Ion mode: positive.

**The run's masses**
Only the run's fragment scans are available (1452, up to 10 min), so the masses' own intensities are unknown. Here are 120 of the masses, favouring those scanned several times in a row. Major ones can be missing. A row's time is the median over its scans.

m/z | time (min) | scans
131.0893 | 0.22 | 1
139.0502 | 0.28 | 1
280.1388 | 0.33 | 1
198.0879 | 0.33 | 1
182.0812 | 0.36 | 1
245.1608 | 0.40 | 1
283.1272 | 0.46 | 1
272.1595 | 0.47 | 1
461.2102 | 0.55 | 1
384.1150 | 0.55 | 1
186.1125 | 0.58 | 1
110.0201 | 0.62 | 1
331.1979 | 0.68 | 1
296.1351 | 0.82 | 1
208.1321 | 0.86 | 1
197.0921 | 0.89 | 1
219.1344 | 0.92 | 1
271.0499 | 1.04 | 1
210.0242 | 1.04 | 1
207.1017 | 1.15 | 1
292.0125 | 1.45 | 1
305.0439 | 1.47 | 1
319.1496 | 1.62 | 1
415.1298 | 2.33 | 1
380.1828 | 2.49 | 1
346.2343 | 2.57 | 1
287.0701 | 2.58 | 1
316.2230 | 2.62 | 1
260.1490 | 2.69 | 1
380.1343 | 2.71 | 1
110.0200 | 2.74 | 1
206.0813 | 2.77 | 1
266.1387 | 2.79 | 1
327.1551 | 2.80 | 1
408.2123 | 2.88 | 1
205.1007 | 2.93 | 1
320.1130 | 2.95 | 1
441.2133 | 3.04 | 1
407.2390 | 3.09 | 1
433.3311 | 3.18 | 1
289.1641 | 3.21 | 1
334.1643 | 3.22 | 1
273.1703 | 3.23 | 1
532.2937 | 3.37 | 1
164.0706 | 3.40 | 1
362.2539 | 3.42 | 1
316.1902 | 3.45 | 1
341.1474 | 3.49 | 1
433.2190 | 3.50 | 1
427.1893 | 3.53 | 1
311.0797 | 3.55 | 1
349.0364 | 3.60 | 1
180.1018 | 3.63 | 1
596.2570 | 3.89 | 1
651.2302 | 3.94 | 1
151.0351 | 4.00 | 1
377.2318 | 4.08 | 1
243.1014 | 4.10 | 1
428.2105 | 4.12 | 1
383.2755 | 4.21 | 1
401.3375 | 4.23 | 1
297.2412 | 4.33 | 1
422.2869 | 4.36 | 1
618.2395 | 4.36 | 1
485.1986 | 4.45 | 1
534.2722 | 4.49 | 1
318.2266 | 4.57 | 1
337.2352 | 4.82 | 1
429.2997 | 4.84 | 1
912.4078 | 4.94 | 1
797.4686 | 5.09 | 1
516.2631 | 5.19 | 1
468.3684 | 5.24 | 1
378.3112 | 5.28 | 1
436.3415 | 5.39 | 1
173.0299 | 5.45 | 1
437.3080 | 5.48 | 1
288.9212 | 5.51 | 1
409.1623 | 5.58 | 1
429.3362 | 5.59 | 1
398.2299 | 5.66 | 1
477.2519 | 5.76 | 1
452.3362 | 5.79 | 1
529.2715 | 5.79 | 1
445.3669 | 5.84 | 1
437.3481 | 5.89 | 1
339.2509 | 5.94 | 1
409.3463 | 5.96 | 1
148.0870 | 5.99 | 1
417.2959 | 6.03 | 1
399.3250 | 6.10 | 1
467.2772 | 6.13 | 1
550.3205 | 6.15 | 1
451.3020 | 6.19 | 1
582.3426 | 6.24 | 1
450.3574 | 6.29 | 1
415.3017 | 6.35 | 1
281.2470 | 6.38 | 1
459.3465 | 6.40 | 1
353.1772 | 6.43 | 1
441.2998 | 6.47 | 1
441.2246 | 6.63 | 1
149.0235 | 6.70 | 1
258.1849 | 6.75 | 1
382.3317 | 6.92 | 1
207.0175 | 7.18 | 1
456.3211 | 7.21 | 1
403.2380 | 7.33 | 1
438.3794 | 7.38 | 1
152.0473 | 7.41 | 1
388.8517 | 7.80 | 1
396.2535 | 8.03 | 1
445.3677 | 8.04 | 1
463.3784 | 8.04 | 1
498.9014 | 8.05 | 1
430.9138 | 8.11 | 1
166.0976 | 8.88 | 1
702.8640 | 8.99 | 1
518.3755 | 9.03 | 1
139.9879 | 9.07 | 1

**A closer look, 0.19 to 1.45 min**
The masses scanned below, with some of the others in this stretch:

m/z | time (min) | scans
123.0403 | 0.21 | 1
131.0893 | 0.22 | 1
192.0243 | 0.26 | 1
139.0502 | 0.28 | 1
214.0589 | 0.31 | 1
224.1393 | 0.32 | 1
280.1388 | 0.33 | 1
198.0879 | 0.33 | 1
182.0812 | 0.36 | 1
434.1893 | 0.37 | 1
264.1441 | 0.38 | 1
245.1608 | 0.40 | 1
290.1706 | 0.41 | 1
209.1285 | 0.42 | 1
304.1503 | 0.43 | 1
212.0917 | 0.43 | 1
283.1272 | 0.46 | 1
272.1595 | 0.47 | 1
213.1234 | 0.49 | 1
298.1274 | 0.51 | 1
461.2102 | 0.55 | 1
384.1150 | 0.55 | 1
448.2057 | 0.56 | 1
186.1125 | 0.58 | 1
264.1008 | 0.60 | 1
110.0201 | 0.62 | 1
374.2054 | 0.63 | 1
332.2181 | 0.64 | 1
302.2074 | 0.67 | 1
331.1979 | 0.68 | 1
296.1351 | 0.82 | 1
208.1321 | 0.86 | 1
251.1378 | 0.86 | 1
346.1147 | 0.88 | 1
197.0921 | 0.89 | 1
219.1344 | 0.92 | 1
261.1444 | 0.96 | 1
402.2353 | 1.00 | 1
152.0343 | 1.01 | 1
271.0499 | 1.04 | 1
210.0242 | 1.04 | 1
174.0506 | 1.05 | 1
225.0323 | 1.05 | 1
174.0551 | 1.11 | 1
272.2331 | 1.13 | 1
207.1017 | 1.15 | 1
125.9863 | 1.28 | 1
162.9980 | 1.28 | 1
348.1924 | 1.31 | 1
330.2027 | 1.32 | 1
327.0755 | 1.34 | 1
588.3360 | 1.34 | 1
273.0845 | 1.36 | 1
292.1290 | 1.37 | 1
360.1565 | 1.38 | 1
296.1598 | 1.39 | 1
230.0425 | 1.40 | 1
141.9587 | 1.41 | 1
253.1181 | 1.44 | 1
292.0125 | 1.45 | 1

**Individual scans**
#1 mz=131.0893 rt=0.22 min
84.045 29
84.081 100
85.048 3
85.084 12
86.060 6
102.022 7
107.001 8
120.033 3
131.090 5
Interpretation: Tentatively Pipecolic acid, O=C(O)C1CCCCN1 (C6H11NO2, [M+H]+). Class: Carboxylic acids and derivatives. What was isolated is the M+1 isotope of that ion.

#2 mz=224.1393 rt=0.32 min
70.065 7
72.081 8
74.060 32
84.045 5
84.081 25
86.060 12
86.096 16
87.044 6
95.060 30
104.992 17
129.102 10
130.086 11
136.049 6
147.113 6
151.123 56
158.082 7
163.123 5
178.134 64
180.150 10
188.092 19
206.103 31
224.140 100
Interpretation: Likely formula C11H17N3O2 ([M+H]+, ion C11H18N3O2+).
Candidates for C11H17N3O2 [M+H]+, with the chance of each: CC(C)CC1NC(C(=O)O)Cc2[nH]cnc21: 0.35 | 2-(cyclopentylamino)-3-(1H-imidazol-5-yl)propanoic acid, O=C(O)C(Cc1cnc[nH]1)NC1CCCC1: 0.03 | CCCCC1NC(C(=O)O)Cc2[nH]cnc21 (in silico): 0.03 | something else: 0.59
Fragment ions: 224.140 C11H18N3O2+ (precursor) | 180.150 C10H18N3+ (loss of CO2) | 178.134 C10H16N3+ (loss of CH2O2) | 163.123 C10H15N2+ (loss of CH3NO2) | 151.123 C9H15N2+ (loss of C2H3NO2) | 147.113 C6H15N2O2+ (loss of C5H3N) | 130.086 C6H12NO2+ (loss of C5H6N2) | 129.102 C6H13N2O+ (loss of C5H5NO) | 95.060 C5H7N2+ | 87.044 C4H7O2+ | 86.096 C5H12N+ | 86.060 C4H8NO+ | 84.081 C5H10N+ | 84.045 C4H6NO+ | 74.060 C3H8NO+ | 72.081 C4H10N+ | 70.065 C4H8N+

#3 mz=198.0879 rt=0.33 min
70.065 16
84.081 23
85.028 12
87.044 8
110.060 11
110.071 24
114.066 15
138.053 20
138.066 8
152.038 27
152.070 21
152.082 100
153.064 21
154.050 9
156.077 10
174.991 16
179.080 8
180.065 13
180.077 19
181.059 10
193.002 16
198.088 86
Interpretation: [M+H]+ of C8H11N3O3, probably N-Acetylhistidine, CC(=O)NC(Cc1cnc[nH]1)C(=O)O. Class: Carboxylic acids and derivatives.
Candidates for C8H11N3O3 [M+H]+, with the chance of each: N-Acetylhistidine, CC(=O)NC(Cc1cnc[nH]1)C(=O)O: 0.70 | something else: 0.30
Fragment ions: 198.088 C8H12N3O3+ (precursor) | 180.077 C8H10N3O2+ (loss of H2O) | 156.077 C6H10N3O2+ (loss of C2H2O) | 154.050 C7H8NO3+ (loss of CH4N2) | 152.082 C7H10N3O+ (loss of CH2O2) | 138.066 C6H8N3O+ (loss of C2H4O2) | 114.066 C4H8N3O+ (loss of C4H4O2) | 110.071 C5H8N3+ histidine immonium | 110.060 C6H8NO+ (loss of C2H4N2O2) | 87.044 C4H7O2+ | 85.028 C4H5O2+ | 84.081 C5H10N+ | 70.065 C4H8N+

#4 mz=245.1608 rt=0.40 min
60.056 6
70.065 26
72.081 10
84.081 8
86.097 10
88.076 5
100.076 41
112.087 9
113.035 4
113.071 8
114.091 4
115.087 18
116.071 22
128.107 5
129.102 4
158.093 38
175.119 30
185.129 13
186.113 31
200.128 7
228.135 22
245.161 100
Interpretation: Tentatively C4:0 N-Acyl Arginine, CCCC(=O)NC(CCCNC(=N)N)C(=O)O or a related isomer (C10H20N4O3, [M+H]+). The candidate was generated in silico. Class: Carboxylic acids and derivatives.
Fragment ions: 245.161 C10H21N4O3+ (precursor) | 228.135 C10H18N3O3+ (loss of NH3) | 186.113 C9H16NO3+ (loss of CH5N3) | 185.129 C9H17N2O2+ (loss of CH4N2O) | 175.119 C6H15N4O2+ (loss of C4H6O) | 158.093 C6H12N3O2+ (loss of C4H9NO) | 129.102 C6H13N2O+ | 128.107 C7H14NO+ | 116.071 C5H10NO2+ | 115.087 C5H11N2O+ | 114.091 C6H12NO+ | 113.071 C5H9N2O+ | 113.035 C4H5N2O2+ | 112.087 C5H10N3+ | 100.076 C5H10NO+ | 88.076 C4H10NO+ | 86.097 C5H12N+ | 84.081 C5H10N+ | 72.081 C4H10N+ | 70.065 C4H8N+

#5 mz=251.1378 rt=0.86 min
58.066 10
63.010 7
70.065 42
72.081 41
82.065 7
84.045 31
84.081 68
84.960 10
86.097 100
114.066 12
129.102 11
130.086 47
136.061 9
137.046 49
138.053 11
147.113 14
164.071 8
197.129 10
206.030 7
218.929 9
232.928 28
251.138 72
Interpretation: Best ion formula, uncertain: C11H20N2NaO3+. This spectrum alone may not be enough to confirm it.
Fragment ions: 251.138 C11H20N2NaO3+ (precursor) | 197.129 C10H17N2O2+ (loss of CH3NaO) | 164.071 C9H10NO2+ | 147.113 C6H15N2O2+ | 138.053 C5H9NNaO2+ | 130.086 C6H12NO2+ | 129.102 C6H13N2O+ | 86.097 C5H12N+ | 84.081 C5H10N+ | 84.045 C4H6NO+ | 82.065 C5H8N+ | 72.081 C4H10N+ | 70.065 C4H8N+ | 58.066 C3H8N+

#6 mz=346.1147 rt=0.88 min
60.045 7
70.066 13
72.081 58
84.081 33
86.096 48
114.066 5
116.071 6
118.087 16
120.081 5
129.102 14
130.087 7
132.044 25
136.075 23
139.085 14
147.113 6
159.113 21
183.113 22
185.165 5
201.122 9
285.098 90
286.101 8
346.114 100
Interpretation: Small ions: 147.113 C6H15N2O2+, 130.087 C6H12NO2+, 129.102 C6H13N2O+, 120.081 C8H10N+, 118.087 C5H12NO2+, 116.071 C5H10NO2+, 114.066 C4H8N3O+, 86.096 C5H12N+, 84.081 C5H10N+, 72.081 C4H10N+, 70.066 C4H8N+, 60.045 C2H6NO+. Formula candidates: C15H16N5O5+, score 0.39.

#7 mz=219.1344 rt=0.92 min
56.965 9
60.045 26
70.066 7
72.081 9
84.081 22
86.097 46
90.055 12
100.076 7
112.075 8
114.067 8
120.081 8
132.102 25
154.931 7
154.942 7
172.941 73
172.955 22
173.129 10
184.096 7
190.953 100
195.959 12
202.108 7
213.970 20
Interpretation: The ion is C9H19N2O4+. Much of the strong signal is not assigned to this ion.

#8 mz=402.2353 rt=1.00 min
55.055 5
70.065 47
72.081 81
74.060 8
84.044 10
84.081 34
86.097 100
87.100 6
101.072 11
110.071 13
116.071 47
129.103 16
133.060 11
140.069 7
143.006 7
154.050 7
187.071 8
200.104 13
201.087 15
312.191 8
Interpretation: Best ion formula, uncertain: C17H32N5O6+. This ion alone may not settle the call.
Fragment ions: 312.191 C15H26N3O4+ (loss of C2H6N2O2) | 201.087 C8H13N2O4+ | 200.104 C8H14N3O3+ | 187.071 C7H11N2O4+ | 154.050 C7H8NO3+ | 133.060 C4H9N2O3+ | 129.103 C6H13N2O+ | 116.071 C5H10NO2+ | 110.071 C5H8N3+ | 101.072 C4H9N2O+ | 86.097 C5H12N+ | 84.081 C5H10N+ | 84.044 C4H6NO+ | 74.060 C3H8NO+ | 72.081 C4H10N+ | 70.065 C4H8N+ | 55.055 C4H7+

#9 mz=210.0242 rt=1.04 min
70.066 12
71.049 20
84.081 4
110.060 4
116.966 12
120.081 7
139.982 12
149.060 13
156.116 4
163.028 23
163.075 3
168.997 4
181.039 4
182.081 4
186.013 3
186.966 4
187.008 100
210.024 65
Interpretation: No confident match or formula.

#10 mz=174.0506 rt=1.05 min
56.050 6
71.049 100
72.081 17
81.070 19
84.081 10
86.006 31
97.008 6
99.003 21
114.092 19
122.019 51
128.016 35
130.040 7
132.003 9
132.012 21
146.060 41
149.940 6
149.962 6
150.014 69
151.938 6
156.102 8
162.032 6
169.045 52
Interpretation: Not annotated.

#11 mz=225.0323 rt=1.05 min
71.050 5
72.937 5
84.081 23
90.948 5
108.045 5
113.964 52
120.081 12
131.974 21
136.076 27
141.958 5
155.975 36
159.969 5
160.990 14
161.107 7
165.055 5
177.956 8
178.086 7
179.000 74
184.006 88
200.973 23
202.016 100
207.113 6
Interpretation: Probably not a sample metabolite as such: iron adduct ion, FeC8H13N2O2+.

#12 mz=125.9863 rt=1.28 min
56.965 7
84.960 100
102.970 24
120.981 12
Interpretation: Probably not a sample metabolite as such: calcium adduct ion, CaC3H4NO2+.

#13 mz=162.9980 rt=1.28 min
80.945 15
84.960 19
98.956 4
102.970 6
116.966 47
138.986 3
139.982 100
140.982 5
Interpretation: Reads as inorganic or metal-containing ion.

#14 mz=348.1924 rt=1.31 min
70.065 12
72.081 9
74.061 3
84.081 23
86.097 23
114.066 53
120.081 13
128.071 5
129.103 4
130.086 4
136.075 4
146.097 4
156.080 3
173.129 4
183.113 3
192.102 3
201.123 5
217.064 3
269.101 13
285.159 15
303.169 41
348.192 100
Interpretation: Small ions: 156.080 C11H10N+, 146.097 C10H12N+, 129.103 C6H13N2O+, 120.081 C8H10N+, 114.066 C4H8N3O+, 86.097 C5H12N+, 84.081 C5H10N+, 74.061 C3H8NO+, 72.081 C4H10N+, 70.065 C4H8N+. Formula candidates: C18H26N3O4+, score 0.12.

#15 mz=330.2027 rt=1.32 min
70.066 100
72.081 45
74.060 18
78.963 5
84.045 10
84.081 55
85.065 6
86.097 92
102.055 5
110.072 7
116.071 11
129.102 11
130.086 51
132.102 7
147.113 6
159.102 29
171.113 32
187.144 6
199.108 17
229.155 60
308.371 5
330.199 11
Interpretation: Likely formula C15H27N3O5 ([M+H]+, ion C15H28N3O5+).
Fragment ions: 330.199 C15H28N3O5+ (precursor) | 229.155 C11H21N2O3+ | 199.108 C9H15N2O3+ | 187.144 C9H19N2O2+ | 171.113 C8H15N2O2+ | 159.102 C8H15O3+ | 147.113 C6H15N2O2+ | 132.102 C6H14NO2+ | 130.086 C6H12NO2+ | 129.102 C6H13N2O+ | 116.071 C5H10NO2+ | 110.072 C5H8N3+ | 102.055 C4H8NO2+ | 86.097 C5H12N+ | 85.065 C5H9O+ | 84.081 C5H10N+ | 84.045 C4H6NO+ | 74.060 C3H8NO+ | 72.081 C4H10N+ | 70.066 C4H8N+

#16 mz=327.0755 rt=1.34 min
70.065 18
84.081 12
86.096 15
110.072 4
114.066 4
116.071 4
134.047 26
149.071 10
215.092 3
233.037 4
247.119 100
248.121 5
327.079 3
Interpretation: Mass differences fit SO3 to 247.119. Formula candidates: C12H15N4O5S+, score 0.71. The first would be C12H14N4O5S as [M+H]+. Under C12H15N4O5S+: fragment formulas: 247.119 C12H15N4O2+, 233.037 C11H9N2O2S+, 149.071 C8H9N2O+, 116.071 C5H10NO2+, 114.066 C4H8N3O+, 84.081 C5H10N+, 70.065 C4H8N+.

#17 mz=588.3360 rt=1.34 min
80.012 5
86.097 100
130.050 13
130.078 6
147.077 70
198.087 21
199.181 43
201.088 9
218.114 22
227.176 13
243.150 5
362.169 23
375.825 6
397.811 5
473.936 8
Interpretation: Likely formula C25H45N7O9 ([M+H]+, ion C25H46N7O9+).
Fragment ions: 243.150 C15H19N2O+ | 227.176 C12H23N2O2+ | 218.114 C8H16N3O4+ | 199.181 C11H23N2O+ | 198.087 C8H12N3O3+ | 147.077 C5H11N2O3+ | 130.050 C5H8NO3+ | 86.097 C5H12N+

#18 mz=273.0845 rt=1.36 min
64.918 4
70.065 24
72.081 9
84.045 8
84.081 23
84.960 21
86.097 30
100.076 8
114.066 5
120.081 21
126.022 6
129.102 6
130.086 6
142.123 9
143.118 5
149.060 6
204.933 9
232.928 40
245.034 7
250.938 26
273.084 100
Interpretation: Reads as inorganic or metal-containing ion. A better scan would help confirm this.

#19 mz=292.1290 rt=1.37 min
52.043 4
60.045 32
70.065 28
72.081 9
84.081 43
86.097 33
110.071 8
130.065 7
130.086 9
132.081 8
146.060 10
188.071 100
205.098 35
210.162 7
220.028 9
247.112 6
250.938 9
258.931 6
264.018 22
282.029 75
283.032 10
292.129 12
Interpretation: [M+H]+ of C14H17N3O4; probably NC(CO)C(=O)NC(Cc1c[nH]c2ccccc12)C(=O)O or a near isomer.
Fragment ions: 292.129 C14H18N3O4+ (precursor) | 205.098 C11H13N2O2+ (loss of C3H5NO2) | 188.071 C11H10NO2+ | 146.060 C9H8NO+ | 132.081 C9H10N+ | 130.086 C6H12NO2+ | 130.065 C9H8N+ | 110.071 C5H8N3+ | 86.097 C5H12N+ | 84.081 C5H10N+ | 72.081 C4H10N+ | 70.065 C4H8N+ | 60.045 C2H6NO+

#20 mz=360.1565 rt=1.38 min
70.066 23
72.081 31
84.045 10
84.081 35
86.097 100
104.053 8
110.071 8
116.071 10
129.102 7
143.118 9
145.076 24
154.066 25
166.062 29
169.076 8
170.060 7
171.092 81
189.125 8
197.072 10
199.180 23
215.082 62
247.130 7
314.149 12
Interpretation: Likely formula C18H21N3O5 ([M+H]+, ion C18H22N3O5+).
Candidates for C18H21N3O5 [M+H]+, with the chance of each: CC(C)C(NC(=O)C1Cc2c([nH]c3ccccc23)C(C(=O)O)N1)C(=O)O (in silico): 0.10 | something else: 0.90
Fragment ions: 314.149 C17H20N3O3+ (loss of CH2O2) | 215.082 C12H11N2O2+ | 197.072 C12H9N2O+ | 189.125 C8H17N2O3+ | 171.092 C11H11N2+ | 170.060 C11H8NO+ | 169.076 C11H9N2+ | 166.062 C7H8N3O2+ | 154.066 C11H8N+ | 145.076 C9H9N2+ | 143.118 C7H15N2O+ | 129.102 C6H13N2O+ | 116.071 C5H10NO2+ | 110.071 C5H8N3+ | 86.097 C5H12N+ | 84.081 C5H10N+ | 84.045 C4H6NO+ | 72.081 C4H10N+ | 70.066 C4H8N+

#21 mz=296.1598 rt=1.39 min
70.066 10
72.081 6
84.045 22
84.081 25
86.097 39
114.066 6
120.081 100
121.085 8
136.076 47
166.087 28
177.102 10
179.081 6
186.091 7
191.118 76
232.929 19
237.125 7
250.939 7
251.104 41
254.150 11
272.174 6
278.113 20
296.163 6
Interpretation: Mass differences fit C2H2O to 254.150. Small ions: 166.087 C9H12NO2+, 136.076 C8H10NO+, 120.081 C8H10N+, 86.097 C5H12N+, 84.081 C5H10N+, 84.045 C4H6NO+, 72.081 C4H10N+, 70.066 C4H8N+. Formula candidates: C14H22N3O4+, score 0.41.

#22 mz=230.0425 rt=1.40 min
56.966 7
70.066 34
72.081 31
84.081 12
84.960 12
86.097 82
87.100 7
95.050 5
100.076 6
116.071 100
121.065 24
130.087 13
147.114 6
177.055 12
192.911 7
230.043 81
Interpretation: The ion is C10H9NNaO4+. This ion alone may not settle the call. Much of the strong signal is not assigned to this ion.

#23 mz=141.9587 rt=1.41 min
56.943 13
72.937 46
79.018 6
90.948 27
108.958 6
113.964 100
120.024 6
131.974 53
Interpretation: Reads as inorganic or metal-containing ion.

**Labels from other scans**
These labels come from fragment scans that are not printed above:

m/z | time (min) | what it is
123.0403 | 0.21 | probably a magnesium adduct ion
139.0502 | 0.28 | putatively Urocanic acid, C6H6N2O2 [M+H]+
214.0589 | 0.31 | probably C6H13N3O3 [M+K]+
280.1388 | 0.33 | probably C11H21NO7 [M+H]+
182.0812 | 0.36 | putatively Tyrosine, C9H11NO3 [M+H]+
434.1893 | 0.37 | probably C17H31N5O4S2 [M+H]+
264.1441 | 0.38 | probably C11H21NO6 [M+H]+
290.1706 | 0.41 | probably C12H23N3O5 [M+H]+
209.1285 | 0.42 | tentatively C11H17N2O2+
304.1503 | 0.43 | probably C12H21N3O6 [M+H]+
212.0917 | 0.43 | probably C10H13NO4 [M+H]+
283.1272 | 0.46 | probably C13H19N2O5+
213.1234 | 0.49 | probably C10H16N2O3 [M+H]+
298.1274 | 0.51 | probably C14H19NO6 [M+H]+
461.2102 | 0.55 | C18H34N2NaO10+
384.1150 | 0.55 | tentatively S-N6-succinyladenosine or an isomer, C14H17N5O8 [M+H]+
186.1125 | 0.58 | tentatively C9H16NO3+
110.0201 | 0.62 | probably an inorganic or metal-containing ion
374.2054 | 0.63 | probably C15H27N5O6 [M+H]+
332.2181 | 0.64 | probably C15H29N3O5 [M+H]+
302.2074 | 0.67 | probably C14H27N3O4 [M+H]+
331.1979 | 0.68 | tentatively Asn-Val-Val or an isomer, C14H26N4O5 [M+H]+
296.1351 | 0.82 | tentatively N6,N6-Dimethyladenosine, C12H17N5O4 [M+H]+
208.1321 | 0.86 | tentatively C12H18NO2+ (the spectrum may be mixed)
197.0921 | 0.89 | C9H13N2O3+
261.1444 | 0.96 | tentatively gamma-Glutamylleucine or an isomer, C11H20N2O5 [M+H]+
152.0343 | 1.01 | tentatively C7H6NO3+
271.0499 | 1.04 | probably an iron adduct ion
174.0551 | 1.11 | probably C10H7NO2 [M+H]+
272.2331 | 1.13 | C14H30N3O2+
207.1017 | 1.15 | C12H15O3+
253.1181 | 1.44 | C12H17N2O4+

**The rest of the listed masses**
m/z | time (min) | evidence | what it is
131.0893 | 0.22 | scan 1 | perhaps an isotope peak of C6H12NO2+
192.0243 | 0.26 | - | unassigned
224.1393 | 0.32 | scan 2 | probably C11H17N3O2 [M+H]+
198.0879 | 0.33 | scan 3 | likely N-Acetylhistidine, C8H11N3O3 [M+H]+
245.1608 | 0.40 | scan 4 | tentatively C4:0 N-Acyl Arginine or an isomer, C10H20N4O3 [M+H]+
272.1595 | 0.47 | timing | probably [M+H-H2O]+ of the molecule that gives 290.1706 (C12H23N3O5)
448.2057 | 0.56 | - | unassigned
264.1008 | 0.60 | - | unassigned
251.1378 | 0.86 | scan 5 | tentatively C11H20N2NaO3+
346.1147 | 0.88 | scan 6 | unassigned
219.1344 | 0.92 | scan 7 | probably C9H19N2O4+ (the spectrum may be mixed)
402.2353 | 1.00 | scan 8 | tentatively C17H32N5O6+
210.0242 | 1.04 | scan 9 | unassigned
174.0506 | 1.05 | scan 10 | unassigned
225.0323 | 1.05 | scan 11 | probably an iron adduct ion
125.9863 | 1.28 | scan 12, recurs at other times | probably a calcium adduct ion (perhaps background, or a peak's tail)
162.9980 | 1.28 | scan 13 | probably an inorganic or metal-containing ion
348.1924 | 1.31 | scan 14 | unassigned
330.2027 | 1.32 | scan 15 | probably C15H27N3O5 [M+H]+
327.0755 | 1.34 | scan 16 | unassigned
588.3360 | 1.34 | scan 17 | probably C25H45N7O9 [M+H]+
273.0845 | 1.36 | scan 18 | probably an inorganic or metal-containing ion
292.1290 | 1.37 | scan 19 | likely NC(CO)C(=O)NC(Cc1c[nH]c2ccccc12)C(=O)O or an isomer, C14H17N3O4 [M+H]+
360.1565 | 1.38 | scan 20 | probably C18H21N3O5 [M+H]+
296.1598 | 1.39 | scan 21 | unassigned
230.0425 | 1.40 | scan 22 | probably C10H9NNaO4+ (the spectrum may be mixed)
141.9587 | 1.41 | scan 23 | probably an inorganic or metal-containing ion
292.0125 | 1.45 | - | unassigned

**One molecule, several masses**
- At 0.41 min, 2 masses probably come from one molecule, C12H23N3O5: 290.1706 [M+H]+ and 272.1595 [M+H-H2O]+.